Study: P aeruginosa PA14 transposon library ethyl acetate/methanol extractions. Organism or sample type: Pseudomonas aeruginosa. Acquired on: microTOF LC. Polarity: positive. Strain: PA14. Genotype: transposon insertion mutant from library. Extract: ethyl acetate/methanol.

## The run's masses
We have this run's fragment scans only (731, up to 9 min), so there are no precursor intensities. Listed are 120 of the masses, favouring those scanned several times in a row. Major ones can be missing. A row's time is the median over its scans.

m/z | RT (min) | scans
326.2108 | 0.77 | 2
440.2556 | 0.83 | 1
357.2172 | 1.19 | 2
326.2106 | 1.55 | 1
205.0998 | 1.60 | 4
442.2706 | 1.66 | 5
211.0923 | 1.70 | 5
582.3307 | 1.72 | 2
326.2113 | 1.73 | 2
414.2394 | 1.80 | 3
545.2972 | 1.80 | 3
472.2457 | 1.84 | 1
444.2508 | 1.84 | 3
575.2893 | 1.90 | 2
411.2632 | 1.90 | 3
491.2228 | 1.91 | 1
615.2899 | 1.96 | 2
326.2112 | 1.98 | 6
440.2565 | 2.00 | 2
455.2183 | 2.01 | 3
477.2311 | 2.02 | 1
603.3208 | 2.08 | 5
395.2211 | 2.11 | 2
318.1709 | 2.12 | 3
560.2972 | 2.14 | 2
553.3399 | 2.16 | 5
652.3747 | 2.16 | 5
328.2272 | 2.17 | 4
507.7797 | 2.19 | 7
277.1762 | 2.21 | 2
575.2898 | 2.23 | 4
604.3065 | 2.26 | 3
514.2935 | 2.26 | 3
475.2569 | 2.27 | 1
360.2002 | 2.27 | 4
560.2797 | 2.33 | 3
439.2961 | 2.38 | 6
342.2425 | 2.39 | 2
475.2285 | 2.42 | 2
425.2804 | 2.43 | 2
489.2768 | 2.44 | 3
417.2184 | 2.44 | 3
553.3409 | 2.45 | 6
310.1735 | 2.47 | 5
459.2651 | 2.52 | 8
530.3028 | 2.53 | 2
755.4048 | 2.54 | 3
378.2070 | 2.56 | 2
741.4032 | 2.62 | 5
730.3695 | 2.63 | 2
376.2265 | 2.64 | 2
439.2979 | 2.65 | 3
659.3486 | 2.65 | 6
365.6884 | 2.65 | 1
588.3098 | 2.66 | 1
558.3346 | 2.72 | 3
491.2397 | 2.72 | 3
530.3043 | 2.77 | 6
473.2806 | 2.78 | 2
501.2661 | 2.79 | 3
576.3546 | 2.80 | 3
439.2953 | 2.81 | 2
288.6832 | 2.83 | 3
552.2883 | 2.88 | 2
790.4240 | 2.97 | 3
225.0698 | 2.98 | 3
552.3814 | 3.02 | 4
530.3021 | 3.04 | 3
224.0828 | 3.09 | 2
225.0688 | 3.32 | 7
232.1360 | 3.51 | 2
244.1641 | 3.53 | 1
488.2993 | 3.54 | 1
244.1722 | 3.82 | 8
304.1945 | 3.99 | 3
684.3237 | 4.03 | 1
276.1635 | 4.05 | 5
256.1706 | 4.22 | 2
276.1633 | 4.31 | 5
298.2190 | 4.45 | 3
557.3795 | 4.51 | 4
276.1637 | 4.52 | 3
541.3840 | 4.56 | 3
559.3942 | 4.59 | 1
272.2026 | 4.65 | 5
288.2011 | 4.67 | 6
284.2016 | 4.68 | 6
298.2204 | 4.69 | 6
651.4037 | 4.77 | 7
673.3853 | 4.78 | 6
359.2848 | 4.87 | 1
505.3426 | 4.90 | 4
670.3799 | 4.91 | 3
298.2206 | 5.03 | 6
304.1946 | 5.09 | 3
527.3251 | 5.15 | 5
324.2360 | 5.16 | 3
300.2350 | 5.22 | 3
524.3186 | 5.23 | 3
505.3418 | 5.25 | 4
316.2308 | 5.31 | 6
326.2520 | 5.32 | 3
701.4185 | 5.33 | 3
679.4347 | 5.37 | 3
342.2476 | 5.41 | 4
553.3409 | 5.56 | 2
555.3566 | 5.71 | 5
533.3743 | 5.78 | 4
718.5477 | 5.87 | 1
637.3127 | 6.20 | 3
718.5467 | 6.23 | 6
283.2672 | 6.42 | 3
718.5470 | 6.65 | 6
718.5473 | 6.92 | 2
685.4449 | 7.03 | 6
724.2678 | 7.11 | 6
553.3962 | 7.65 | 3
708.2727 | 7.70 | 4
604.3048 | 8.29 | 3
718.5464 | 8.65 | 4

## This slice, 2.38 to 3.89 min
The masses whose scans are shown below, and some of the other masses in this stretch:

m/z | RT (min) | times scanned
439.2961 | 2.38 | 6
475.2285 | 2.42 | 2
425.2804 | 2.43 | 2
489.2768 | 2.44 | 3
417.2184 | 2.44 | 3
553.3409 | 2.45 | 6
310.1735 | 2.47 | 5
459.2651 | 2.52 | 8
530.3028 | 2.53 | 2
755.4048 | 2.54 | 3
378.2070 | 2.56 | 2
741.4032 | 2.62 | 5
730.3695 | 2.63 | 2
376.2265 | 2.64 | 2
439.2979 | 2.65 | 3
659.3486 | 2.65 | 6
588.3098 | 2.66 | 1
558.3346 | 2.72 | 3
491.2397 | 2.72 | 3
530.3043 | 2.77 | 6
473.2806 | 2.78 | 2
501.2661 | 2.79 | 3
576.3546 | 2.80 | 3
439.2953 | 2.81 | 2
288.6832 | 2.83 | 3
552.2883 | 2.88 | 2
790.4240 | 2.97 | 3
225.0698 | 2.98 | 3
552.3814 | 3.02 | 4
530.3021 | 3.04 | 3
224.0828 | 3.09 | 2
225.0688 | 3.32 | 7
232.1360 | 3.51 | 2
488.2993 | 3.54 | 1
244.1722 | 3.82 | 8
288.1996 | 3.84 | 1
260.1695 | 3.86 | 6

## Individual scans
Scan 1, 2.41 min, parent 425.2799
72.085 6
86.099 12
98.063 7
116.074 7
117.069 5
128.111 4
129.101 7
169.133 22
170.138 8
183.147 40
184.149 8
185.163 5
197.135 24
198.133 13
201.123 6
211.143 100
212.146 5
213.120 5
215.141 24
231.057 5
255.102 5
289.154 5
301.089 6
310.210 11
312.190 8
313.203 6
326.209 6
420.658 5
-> Likely formula C21H36N4O5 ([M+H]+, ion C21H37N4O5+). This scan alone may not settle the call.
Possible structures for C21H36N4O5 [M+H]+ (probability):
  CC(C)CC(N)C(=O)N1CCCC1C(=O)NC(C(=O)N1CCCC1C(=O)O)C(C)C (in silico) 0.12
  CCC(C)C(N)C(=O)N1CCCC1C(=O)NC(C(=O)N1CCCC1C(=O)O)C(C)C (in silico) 0.04
  not listed 0.84
Peak formulas, by exact mass:
  326.209 C16H28N3O4+ (loss of C5H9NO)
  312.190 C15H26N3O4+ (loss of C6H11NO)
  310.210 C16H28N3O3+ (loss of C5H9NO2)
  289.154 C11H21N4O5+ (loss of C10H16)
  213.120 C5H17N4O5+
  211.143 C11H19N2O2+
  201.123 C9H17N2O3+
  197.135 C15H17+
  185.163 C10H21N2O+
  183.147 C10H19N2O+
  169.133 C9H17N2O+
  129.101 C6H13N2O+
  117.069 C9H9+

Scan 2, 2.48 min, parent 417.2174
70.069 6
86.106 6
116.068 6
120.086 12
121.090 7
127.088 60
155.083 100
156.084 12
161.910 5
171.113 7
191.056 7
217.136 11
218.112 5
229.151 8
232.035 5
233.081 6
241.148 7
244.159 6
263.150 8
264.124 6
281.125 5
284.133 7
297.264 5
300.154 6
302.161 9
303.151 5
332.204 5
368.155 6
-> Likely formula C21H28N4O5 ([M+H]+, ion C21H29N4O5+). Likely class: Polypeptides. This scan alone may not settle the call.
Possible structures for C21H28N4O5 [M+H]+ (probability):
  NCC(=O)N1CCCC1C(=O)NC(Cc1ccccc1)C(=O)N1CCCC1C(=O)O (in silico) 0.12
  not listed 0.88
Peak formulas, by exact mass:
  303.151 C20H19N2O+
  300.154 C13H22N3O5+ (loss of C8H7N)
  264.124 C14H18NO4+ (loss of C7H11N3O)
  263.150 C13H19N4O2+ (loss of C8H10O3)
  241.148 C7H21N4O5+ (loss of C14H8)
  233.081 C13H13O4+ (loss of C8H16N4O)
  232.035 C10H6N3O4+ (loss of C11H23NO)
  218.112 C8H16N3O4+ (loss of C13H13NO)
  217.136 C13H17N2O+
  191.056 C8H7N4O2+
  171.113 C8H15N2O2+
  155.083 C7H11N2O2+
  127.088 C6H11N2O+

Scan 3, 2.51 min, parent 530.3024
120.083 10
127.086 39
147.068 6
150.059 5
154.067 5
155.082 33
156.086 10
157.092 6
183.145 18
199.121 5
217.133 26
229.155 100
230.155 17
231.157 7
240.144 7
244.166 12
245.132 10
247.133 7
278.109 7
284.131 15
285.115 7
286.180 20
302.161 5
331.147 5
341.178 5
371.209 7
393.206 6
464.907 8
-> [M+H]+ of C27H39N5O6; a weak lead is CCC(C)C(NC(=O)C1CCCN1C(=O)CNC(=O)C1CCCN1C(=O)C(N)Cc1ccccc1)C(=O)O or something close to it. Likely class: Polypeptides. This scan alone may not settle the call.
Possible structures for C27H39N5O6 [M+H]+ (probability):
  CCC(C)C(NC(=O)C1CCCN1C(=O)CNC(=O)C1CCCN1C(=O)C(N)Cc1ccccc1)C(=O)O 0.33
  CC(C)CC(NC(=O)C1CCCN1C(=O)CNC(=O)C1CCCN1C(=O)C(N)Cc1ccccc1)C(=O)O (in silico) 0.07
  CCC(C)C(NC(=O)C1CCCN1C(=O)C(Cc1ccccc1)NC(=O)C1CCCN1C(=O)CN)C(=O)O 0.03
  not listed 0.57
Peak formulas, by exact mass:
  286.180 C18H24NO2+
  278.109 C8H16N5O6+
  247.133 C15H19O3+
  245.132 C19H17+
  244.166 C11H22N3O3+
  230.155 C15H20NO+
  229.155 C11H21N2O3+
  217.133 C13H17N2O+
  199.121 C13H15N2+
  155.082 C7H11N2O2+
  154.067 C11H8N+
  147.068 C7H7N4+
  127.086 C6H11N2O+

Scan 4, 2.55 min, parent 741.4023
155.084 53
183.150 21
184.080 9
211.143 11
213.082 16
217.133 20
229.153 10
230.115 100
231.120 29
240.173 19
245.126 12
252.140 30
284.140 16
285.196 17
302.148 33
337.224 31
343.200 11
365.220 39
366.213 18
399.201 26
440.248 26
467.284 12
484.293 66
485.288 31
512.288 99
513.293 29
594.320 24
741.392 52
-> [M+H]+ of C36H52N8O9; a weak lead is CCC(C)C(NC(=O)C1CCCN1C(=O)CNC(=O)C1CCCN1C(=O)C(N)Cc1ccccc1)C(=O)N1CCCC1C(=O)NC(CC(N)=O)C(=O)O or something close to it.
Peak formulas, by exact mass:
  741.392 C36H53N8O9+ (precursor)
  284.140 C16H18N3O2+
  217.133 C13H17N2O+
  183.150 C10H19N2O+
  155.084 C12H11+

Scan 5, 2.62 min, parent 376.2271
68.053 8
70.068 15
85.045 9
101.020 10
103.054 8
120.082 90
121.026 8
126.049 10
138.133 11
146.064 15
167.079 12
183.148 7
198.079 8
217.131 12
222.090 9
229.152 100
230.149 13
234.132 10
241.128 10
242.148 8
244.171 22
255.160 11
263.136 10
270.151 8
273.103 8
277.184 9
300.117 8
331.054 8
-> Best ion formula, uncertain: C20H30N3O4+. This scan alone may not settle the call.
Possible structures for C20H29N3O4 [M+H]+ (probability):
  Phe-Pro-Ile, CCC(C)C(NC(=O)C1CCCN1C(=O)C(N)Cc1ccccc1)C(=O)O 0.24
  CC(C)C(NC(=O)C1CCN(C(=O)C(N)Cc2ccccc2)CC1)C(=O)O 0.05
  not listed 0.71
Peak formulas, by exact mass:
  270.151 C17H20NO2+ (loss of C3H10N2O2)
  263.136 C14H19N2O3+ (loss of C6H11NO)
  255.160 C14H23O4+ (loss of C6H7N3)
  244.171 C16H22NO+ (loss of C4H8N2O3)
  242.148 C11H20N3O3+ (loss of C9H10O)
  230.149 C10H20N3O3+ (loss of C10H10O)
  229.152 C11H21N2O3+ (loss of C9H9NO)
  183.148 C10H19N2O+ (loss of C10H11NO3)
  120.082 C8H10N+
  103.054 C8H7+

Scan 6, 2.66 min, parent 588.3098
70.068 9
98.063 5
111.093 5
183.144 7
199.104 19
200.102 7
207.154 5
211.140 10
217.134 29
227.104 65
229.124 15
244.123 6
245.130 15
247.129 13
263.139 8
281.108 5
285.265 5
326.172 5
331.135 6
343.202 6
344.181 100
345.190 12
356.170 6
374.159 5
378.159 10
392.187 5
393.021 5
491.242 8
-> Best ion formula, uncertain: C29H42N5O8+. This scan alone may not settle the call.
Peak formulas, by exact mass:
  491.242 C25H35N2O8+ (loss of C4H7N3)
  392.187 C24H26NO4+ (loss of C5H16N4O4)
  331.135 C15H23O8+
  285.265 C15H33N4O+
  263.139 C14H19N2O3+
  247.129 C10H19N2O5+
  244.123 C5H18N5O6+
  229.124 C15H17O2+
  227.104 C10H15N2O4+
  217.134 C13H17N2O+
  211.140 C6H19N4O4+
  200.102 C8H14N3O3+
  199.104 C4H15N4O5+
  111.093 C6H11N2+

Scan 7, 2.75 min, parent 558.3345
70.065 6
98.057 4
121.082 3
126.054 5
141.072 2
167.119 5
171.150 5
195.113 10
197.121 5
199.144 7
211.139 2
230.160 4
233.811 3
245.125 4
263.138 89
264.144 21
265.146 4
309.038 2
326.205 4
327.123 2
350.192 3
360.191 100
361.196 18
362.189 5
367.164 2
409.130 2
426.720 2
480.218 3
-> Likely CC(C)C(N)C(=O)NC(C(=O)N1CCCC1C(=O)N1CCCC1C(=O)NC(Cc1ccccc1)C(=O)O)C(C)C or a close isomer (C29H43N5O6, [M+H]+). Likely class: Polypeptides.
Peak formulas, by exact mass:
  263.138 C14H19N2O3+
  245.125 C9H17N4O4+
  199.144 C10H19N2O2+
  195.113 C10H15N2O2+
  171.150 C9H19N2O+
  167.119 C9H15N2O+
  126.054 C6H8NO2+
  70.065 C4H8N+

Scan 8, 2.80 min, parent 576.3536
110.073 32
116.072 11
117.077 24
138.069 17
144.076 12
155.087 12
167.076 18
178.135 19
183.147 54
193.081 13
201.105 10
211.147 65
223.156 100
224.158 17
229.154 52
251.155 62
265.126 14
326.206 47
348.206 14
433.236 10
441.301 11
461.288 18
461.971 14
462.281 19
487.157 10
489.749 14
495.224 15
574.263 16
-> Best ion formula, uncertain: C28H46N7O6+.
Possible structures for C28H45N7O6 [M+H]+ (probability):
  CC(C)CC(NC(=O)C1CCCN1C(=O)C(CC(C)C)NC(=O)C(N)Cc1cnc[nH]1)C(=O)N1CCCC1C(=O)O 0.13
  CC(C)CC(N)C(=O)NC(Cc1cnc[nH]1)C(=O)N1CCCC1C(=O)NC(CC(C)C)C(=O)N1CCCC1C(=O)O (in silico) 0.06
  CCC(C)C(NC(=O)C1CCCN1C(=O)C(NC(=O)C(N)Cc1cnc[nH]1)C(C)CC)C(=O)N1CCCC1C(=O)O (in silico) 0.03
  not listed 0.78
Peak formulas, by exact mass:
  433.236 C23H33N2O6+ (loss of C5H13N5)
  348.206 C17H26N5O3+
  265.126 C7H17N6O5+
  251.155 C17H19N2+
  229.154 C11H21N2O3+
  211.147 C16H19+
  193.081 C6H13N2O5+
  178.135 C10H16N3+
  144.076 C5H10N3O2+
  116.072 C5H10NO2+

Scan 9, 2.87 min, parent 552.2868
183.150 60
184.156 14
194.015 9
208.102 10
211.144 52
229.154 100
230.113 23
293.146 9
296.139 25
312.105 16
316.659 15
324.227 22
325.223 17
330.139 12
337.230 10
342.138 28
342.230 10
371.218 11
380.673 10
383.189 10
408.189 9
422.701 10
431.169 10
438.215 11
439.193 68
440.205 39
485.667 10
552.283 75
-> [M+Na]+ of C27H39N5O6; a weak lead is CCC(C)C(NC(=O)C1CCCN1C(=O)CNC(=O)C1CCCN1C(=O)C(N)Cc1ccccc1)C(=O)O or something close to it. Another ion of the same compound would help confirm this.
Peak formulas, by exact mass:
  552.283 C27H39N5NaO6+ (precursor)
  312.105 C13H15N5NaO3+
  208.102 C5H14N5O4+
  183.150 C10H19N2O+

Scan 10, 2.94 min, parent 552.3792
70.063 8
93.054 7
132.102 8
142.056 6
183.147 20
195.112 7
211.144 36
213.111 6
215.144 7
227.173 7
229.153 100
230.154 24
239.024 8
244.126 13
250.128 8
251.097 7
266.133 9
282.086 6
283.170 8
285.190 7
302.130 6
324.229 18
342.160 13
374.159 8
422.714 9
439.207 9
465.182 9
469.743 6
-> Best ion formula, uncertain: C28H50N5O6+.
Possible structures for C28H49N5O6 [M+H]+ (probability):
  CCC(C)C(N)C(=O)N1CCCC1C(=O)NC(C(=O)N1CCCC1C(=O)NC(C(=O)O)C(C)CC)C(C)CC (in silico) 0.20
  not listed 0.80
Peak formulas, by exact mass:
  324.229 C17H30N3O3+
  302.130 C19H16N3O+
  285.190 C13H25N4O3+
  283.170 C19H23O2+
  266.133 C9H20N3O6+
  251.097 C7H15N4O6+
  229.153 C11H21N2O3+
  227.173 C12H23N2O2+
  215.144 C15H19O+
  211.144 C11H19N2O2+
  195.112 C10H15N2O2+
  132.102 C6H14NO2+
  93.054 C3H9O3+

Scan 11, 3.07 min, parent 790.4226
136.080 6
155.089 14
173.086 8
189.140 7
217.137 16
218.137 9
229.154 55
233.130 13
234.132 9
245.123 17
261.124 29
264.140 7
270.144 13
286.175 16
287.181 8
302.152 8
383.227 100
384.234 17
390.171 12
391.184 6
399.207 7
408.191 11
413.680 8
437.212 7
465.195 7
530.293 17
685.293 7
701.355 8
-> Best ion formula, uncertain: C41H56N7O9+. This scan alone may not settle the call.
Possible structures for C41H55N7O9 [M+H]+ (probability):
  CCC(C)C(NC(=O)C1CCCN1C(=O)CNC(=O)C1CCCN1C(=O)C(Cc1ccccc1)NC(=O)C1CCCN1C(=O)C(N)Cc1ccc(O)cc1)C(=O)O 0.31
  not listed 0.69
Peak formulas, by exact mass:
  701.355 C39H49N4O8+ (loss of C2H7N3O)
  229.154 C11H21N2O3+
  189.140 C12H17N2+

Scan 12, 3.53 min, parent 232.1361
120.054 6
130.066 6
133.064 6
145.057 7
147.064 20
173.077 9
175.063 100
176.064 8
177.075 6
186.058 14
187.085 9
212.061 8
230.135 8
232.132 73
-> Likely formula C14H17NO2 ([M+H]+, ion C14H18NO2+). This scan alone may not settle the call.
Possible structures for C14H17NO2 [M+H]+ (probability):
  3-hydroxy-2-pentyl-1H-quinolin-4-one, CCCCCc1nc2ccccc2c(O)c1O (in silico) 0.13
  not listed 0.87
Peak formulas, by exact mass:
  232.132 C14H18NO2+ (precursor)
  133.064 C9H9O+ (loss of C5H9NO)
  130.066 C9H8N+ (loss of C5H10O2)

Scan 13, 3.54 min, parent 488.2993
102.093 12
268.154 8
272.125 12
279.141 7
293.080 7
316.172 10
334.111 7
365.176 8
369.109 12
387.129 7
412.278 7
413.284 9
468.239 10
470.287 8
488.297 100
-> Best ion formula, uncertain: C26H43NNaO6+. This scan alone may not settle the call.

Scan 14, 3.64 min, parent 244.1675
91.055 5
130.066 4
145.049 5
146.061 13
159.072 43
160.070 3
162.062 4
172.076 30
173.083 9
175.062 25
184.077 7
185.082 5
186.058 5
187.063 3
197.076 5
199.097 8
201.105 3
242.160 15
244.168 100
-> Likely formula C16H21NO ([M+H]+, ion C16H22NO+).

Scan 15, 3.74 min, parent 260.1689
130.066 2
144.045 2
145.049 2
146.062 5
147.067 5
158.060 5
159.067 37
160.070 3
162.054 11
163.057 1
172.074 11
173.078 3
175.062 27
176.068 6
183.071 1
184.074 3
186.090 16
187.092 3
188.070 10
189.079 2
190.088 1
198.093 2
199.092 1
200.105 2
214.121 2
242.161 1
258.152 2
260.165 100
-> Reads as calcium adduct ion (CaC15H26N+).

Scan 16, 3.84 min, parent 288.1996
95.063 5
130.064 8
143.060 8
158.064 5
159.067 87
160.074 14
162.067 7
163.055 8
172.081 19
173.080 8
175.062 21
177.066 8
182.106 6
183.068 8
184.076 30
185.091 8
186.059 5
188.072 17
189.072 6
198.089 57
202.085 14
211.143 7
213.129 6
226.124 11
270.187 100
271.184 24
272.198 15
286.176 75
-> Best ion formula, uncertain: C18H26NO2+.
Peak formulas, by exact mass:
  270.187 C18H24NO+ (loss of H2O)
  226.124 C15H16NO+
  213.129 C15H17O+ (loss of C3H9NO)
  202.085 C12H12NO2+ (loss of C6H14)
  188.072 C11H10NO2+ (loss of C7H16)
  160.074 C10H10NO+ (loss of C8H16O)
  130.064 C9H8N+ (loss of C9H18O2)

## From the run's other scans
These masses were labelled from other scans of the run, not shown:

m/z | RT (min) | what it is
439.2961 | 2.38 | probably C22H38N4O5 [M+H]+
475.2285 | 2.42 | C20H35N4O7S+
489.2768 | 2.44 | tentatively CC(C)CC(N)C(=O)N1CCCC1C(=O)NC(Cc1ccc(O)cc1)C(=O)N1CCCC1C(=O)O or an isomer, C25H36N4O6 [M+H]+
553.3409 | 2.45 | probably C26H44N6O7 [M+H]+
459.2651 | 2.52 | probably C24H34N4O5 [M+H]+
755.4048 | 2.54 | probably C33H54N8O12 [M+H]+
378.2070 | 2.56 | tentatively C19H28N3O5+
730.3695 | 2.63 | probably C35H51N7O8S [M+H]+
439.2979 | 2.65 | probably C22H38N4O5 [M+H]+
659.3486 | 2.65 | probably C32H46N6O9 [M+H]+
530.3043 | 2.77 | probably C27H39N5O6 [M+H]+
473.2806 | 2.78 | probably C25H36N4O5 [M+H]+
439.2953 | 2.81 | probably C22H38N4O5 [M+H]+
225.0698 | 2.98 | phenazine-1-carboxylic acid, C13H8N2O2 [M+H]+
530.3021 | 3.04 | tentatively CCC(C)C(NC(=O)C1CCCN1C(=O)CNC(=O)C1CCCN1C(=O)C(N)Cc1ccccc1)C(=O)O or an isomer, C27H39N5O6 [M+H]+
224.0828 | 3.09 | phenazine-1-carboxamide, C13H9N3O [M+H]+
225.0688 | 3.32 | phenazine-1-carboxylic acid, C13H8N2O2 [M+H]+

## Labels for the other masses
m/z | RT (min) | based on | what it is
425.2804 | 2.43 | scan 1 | probably C21H36N4O5 [M+H]+
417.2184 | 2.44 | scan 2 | probably C21H28N4O5 [M+H]+
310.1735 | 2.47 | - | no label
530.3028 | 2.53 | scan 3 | tentatively CCC(C)C(NC(=O)C1CCCN1C(=O)CNC(=O)C1CCCN1C(=O)C(N)Cc1ccccc1)C(=O)O or an isomer, C27H39N5O6 [M+H]+
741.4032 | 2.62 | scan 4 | tentatively CCC(C)C(NC(=O)C1CCCN1C(=O)CNC(=O)C1CCCN1C(=O)C(N)Cc1ccccc1)C(=O)N1CCCC1C(=O)NC(CC(N)=O)C(=O)O or an isomer, C36H52N8O9 [M+H]+
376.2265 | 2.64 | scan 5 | tentatively C20H30N3O4+
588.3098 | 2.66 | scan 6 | tentatively C29H42N5O8+
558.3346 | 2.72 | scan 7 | likely CC(C)C(N)C(=O)NC(C(=O)N1CCCC1C(=O)N1CCCC1C(=O)NC(Cc1ccccc1)C(=O)O)C(C)C or an isomer, C29H43N5O6 [M+H]+
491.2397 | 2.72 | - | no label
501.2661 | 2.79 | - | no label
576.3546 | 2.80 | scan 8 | tentatively C28H46N7O6+
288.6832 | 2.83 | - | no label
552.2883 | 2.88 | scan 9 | tentatively CCC(C)C(NC(=O)C1CCCN1C(=O)CNC(=O)C1CCCN1C(=O)C(N)Cc1ccccc1)C(=O)O or an isomer, C27H39N5O6 [M+Na]+
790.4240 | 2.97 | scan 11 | tentatively C41H56N7O9+
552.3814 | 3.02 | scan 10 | tentatively C28H50N5O6+
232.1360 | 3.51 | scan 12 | probably C14H17NO2 [M+H]+
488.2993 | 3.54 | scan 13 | tentatively C26H43NNaO6+
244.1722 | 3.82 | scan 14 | probably C16H21NO [M+H]+
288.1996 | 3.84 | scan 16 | tentatively C18H26NO2+
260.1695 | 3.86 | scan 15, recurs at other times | probably a calcium adduct ion (perhaps background, or a peak's tail)